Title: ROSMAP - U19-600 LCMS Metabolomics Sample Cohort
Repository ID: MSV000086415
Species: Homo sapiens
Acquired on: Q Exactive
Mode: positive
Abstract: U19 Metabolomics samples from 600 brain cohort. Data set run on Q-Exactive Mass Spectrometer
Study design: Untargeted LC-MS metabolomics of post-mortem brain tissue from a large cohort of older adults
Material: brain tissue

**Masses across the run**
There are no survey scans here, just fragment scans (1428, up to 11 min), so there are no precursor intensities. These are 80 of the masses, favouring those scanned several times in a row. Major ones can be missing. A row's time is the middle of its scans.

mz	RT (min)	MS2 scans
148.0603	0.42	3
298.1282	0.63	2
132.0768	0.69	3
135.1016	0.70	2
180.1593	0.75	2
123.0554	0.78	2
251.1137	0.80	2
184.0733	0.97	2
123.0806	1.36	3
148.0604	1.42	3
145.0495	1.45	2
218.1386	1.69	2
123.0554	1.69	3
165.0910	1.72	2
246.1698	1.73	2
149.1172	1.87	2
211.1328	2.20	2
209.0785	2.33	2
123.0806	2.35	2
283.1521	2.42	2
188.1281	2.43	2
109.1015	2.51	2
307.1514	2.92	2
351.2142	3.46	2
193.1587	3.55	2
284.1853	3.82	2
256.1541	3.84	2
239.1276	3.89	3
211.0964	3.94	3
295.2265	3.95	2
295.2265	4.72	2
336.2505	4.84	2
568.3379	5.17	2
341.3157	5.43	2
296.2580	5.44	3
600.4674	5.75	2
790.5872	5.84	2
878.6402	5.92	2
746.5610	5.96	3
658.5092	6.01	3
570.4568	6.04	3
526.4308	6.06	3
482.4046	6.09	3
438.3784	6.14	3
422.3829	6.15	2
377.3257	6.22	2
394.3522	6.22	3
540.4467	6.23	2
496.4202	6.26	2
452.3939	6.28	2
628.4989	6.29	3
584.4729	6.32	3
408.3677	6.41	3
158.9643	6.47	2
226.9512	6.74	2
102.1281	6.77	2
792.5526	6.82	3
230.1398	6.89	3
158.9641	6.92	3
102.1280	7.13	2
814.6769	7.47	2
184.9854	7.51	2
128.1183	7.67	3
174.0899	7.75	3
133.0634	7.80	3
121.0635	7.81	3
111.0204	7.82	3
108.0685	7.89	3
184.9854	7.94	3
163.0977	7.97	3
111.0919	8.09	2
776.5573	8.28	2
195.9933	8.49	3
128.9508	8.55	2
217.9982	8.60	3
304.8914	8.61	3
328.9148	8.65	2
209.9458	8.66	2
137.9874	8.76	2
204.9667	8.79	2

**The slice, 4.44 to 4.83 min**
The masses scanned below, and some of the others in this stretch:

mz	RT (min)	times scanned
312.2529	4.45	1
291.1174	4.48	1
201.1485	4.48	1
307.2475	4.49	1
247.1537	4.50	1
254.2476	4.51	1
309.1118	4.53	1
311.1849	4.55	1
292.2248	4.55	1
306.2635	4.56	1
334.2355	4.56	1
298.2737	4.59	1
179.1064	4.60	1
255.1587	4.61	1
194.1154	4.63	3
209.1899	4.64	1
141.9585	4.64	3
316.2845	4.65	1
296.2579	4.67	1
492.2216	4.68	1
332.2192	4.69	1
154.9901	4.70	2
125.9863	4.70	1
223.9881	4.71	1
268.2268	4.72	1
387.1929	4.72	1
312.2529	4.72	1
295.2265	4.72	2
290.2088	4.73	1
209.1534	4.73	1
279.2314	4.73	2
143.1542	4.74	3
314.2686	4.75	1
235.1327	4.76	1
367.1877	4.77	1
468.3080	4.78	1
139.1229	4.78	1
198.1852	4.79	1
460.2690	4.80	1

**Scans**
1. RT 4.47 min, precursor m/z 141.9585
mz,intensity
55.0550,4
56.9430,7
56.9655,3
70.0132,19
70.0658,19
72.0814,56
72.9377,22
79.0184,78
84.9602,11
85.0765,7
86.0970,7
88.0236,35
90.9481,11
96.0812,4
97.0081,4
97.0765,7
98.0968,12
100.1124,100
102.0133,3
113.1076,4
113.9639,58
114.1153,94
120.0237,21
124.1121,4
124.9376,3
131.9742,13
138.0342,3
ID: Probably not a sample metabolite as such: iron adduct ion, FeC3H4NO2+. A better scan would help confirm this.

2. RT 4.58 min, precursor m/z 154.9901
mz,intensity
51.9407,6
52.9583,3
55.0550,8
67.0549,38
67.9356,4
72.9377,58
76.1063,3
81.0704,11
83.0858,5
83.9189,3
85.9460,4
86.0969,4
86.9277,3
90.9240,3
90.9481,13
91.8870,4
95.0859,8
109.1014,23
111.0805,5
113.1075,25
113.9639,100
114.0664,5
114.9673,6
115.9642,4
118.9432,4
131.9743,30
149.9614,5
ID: Probably not a sample metabolite as such: iron adduct ion, FeC4H7N2O+.

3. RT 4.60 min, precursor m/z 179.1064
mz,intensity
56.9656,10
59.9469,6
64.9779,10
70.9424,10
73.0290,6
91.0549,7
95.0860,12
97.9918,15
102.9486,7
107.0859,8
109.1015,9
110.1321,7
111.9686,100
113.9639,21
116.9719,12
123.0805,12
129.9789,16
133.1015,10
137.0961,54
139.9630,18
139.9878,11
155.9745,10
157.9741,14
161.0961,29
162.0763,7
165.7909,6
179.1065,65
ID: C11H15O2+; most likely C11H14O2 as [M+H]+. No structure assigned. Some main peaks are unassigned, so the spectrum may be mixed.

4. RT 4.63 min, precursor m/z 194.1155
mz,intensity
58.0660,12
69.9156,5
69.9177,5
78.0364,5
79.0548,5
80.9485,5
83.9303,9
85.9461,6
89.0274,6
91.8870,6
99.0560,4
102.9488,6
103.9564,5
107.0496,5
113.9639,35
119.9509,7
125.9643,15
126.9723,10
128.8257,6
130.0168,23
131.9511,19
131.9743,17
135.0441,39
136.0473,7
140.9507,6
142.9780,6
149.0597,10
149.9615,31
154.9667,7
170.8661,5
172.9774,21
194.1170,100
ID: Likely inorganic or metal-containing ion. A better scan would help confirm this.

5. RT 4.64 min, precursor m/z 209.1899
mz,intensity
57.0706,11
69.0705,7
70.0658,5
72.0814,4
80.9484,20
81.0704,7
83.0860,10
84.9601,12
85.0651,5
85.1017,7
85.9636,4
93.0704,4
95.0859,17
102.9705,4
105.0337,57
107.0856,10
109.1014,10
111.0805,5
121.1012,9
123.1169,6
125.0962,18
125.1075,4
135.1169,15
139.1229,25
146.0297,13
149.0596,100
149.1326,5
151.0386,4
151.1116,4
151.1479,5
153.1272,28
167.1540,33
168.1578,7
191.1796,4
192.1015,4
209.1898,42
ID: Ion formula C14H25O+; adduct and structure open.

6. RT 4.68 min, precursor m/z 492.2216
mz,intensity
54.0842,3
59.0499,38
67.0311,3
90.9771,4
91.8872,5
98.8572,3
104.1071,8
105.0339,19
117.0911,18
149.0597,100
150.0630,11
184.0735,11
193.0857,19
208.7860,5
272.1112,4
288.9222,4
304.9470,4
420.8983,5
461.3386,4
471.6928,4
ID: C25H34NO9+; most likely C25H30O9 as [M+NH4]+. No structure assigned. Class: Benzene and substituted derivatives. A better scan would help confirm this.
Peak formulas, by exact mass:
  193.0857 C11H13O3+
  149.0597 C9H9O2+
  117.0911 C6H13O2+
  105.0339 C7H5O+
  59.0499 C3H7O+

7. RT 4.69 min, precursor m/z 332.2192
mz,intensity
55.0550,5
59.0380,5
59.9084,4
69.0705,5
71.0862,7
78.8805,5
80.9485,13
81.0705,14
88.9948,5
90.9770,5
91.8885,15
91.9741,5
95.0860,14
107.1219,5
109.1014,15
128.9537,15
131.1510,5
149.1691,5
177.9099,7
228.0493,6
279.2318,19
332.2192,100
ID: Best ion formula, uncertain: C18H31NNaO3+. A better scan would help confirm this.

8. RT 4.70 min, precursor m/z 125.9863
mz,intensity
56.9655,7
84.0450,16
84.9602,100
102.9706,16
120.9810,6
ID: Probably not a sample metabolite as such: calcium adduct ion, CaC3H4NO2+.

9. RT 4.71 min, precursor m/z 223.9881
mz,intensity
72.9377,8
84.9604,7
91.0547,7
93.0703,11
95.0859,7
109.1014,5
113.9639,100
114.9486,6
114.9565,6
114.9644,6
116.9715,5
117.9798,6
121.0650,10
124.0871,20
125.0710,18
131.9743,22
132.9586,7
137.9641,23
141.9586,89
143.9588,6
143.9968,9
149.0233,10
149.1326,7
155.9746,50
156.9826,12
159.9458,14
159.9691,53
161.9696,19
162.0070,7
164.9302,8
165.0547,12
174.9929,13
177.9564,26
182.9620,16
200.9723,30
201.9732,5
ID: Likely inorganic or metal-containing ion.

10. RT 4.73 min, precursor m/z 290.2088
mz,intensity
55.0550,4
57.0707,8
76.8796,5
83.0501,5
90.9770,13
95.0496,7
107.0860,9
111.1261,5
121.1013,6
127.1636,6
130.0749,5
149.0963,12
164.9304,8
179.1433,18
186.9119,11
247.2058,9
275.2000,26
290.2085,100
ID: Best ion formula, uncertain: C16H29NNaO2+. A better scan would help confirm this.

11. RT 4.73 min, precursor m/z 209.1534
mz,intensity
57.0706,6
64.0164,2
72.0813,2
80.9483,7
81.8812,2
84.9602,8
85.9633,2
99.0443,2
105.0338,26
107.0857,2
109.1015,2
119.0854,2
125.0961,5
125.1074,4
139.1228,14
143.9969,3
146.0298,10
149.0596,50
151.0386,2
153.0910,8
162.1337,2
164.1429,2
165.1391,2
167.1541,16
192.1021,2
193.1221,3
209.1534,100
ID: Best ion formula, uncertain: C13H21O2+. A better scan would help confirm this.

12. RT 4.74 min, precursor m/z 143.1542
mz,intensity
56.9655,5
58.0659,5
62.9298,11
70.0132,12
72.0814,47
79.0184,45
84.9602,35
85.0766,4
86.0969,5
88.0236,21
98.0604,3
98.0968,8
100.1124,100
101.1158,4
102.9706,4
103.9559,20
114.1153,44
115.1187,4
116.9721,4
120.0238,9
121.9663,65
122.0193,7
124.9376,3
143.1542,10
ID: C8H19N2+; most likely C8H18N2 as [M+H]+. No structure assigned. Some main peaks are unassigned, so the spectrum may be mixed.

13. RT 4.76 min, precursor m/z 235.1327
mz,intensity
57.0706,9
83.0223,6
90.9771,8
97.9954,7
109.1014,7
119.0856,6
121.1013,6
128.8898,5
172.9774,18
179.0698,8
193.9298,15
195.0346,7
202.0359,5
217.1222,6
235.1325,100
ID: Best ion formula, uncertain: C14H19O3+.

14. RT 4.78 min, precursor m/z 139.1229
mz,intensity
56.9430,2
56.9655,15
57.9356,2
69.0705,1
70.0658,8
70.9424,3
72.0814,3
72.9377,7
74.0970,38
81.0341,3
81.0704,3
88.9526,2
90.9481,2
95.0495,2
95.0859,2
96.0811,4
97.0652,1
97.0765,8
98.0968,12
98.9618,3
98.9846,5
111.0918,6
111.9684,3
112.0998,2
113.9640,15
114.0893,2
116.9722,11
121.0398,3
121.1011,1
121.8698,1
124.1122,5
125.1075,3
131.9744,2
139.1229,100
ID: Best ion formula, uncertain: C8H15N2+. This spectrum alone may not be enough to confirm it.
Peak formulas, by exact mass:
  139.1229 precursor
  125.1075 C7H13N2+ loss of CH2
  111.0918 C6H11N2+ loss of C2H4
  98.0968 C6H12N+ loss of C2H3N
  97.0765 C5H9N2+ loss of C3H6
  96.0811 C6H10N+ loss of C2H5N
  95.0859 C7H11+ loss of CH4N2
  81.0704 C6H9+ loss of C2H6N2
  74.0970 C4H12N+ loss of C4H3N
  72.0814 C4H10N+ loss of C4H5N
  70.0658 C4H8N+ loss of C4H7N

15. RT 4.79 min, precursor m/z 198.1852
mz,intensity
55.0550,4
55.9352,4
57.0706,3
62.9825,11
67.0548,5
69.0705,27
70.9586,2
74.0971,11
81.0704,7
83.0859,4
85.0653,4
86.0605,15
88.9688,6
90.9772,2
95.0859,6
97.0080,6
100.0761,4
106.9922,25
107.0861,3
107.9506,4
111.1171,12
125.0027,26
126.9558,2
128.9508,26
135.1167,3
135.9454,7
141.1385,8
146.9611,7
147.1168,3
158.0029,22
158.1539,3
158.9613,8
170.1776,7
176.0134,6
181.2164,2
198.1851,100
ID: Likely inorganic or metal-containing ion. A better scan would help confirm this.

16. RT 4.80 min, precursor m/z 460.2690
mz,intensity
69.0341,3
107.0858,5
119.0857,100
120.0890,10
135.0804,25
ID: Ranked ion formulas (unconfirmed): C26H38NO6+, score 0.84. If C26H38NO6+: assigned ions: 135.0804 C9H11O+, 119.0857 C9H11+, 107.0858 C8H11+. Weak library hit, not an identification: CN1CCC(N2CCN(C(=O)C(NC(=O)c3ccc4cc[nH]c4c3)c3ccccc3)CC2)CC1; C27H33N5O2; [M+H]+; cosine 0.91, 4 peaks.

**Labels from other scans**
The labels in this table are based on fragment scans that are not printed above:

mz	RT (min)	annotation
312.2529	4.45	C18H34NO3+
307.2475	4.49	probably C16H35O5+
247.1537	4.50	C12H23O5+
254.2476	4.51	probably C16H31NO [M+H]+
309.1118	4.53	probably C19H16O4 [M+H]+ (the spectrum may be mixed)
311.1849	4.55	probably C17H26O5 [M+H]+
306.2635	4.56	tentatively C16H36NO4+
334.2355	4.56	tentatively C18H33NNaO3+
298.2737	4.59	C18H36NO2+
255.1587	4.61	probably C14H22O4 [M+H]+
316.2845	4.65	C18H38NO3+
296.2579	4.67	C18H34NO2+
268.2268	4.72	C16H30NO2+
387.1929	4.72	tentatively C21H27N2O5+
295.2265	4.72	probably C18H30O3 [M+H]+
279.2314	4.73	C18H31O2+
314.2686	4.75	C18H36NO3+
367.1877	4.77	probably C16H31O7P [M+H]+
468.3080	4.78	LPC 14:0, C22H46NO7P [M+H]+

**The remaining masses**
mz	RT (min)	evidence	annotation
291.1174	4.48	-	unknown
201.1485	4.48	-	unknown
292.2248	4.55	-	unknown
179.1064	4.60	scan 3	probably C11H14O2 [M+H]+ (the spectrum may be mixed)
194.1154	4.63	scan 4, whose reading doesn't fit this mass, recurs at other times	unknown (perhaps background, or a peak's tail)
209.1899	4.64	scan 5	probably C14H25O+
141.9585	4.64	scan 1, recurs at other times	probably an iron adduct ion (perhaps background, or a peak's tail)
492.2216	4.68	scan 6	probably C25H30O9 [M+NH4]+
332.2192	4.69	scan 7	tentatively C18H31NNaO3+
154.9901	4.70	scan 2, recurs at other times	probably an iron adduct ion (perhaps background, or a peak's tail)
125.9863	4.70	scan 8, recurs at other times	probably a calcium adduct ion (perhaps background, or a peak's tail)
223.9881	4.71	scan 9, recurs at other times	probably an inorganic or metal-containing ion (perhaps background, or a peak's tail)
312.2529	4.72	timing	probably [M+NH4]+ of the molecule that gives 295.2265 (C18H30O3)
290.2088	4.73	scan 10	tentatively C16H29NNaO2+
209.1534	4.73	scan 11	tentatively C13H21O2+
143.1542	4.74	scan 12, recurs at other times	probably C8H18N2 [M+H]+ (the spectrum may be mixed) (perhaps background, or a peak's tail)
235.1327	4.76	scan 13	tentatively C14H19O3+
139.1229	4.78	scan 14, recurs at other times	tentatively C8H15N2+ (perhaps background, or a peak's tail)
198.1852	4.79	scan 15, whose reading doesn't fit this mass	unknown
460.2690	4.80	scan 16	unknown

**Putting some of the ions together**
- At 4.72 min, 2 masses probably come from one molecule, C18H30O3: 295.2265 [M+H]+ and 312.2529 [M+NH4]+.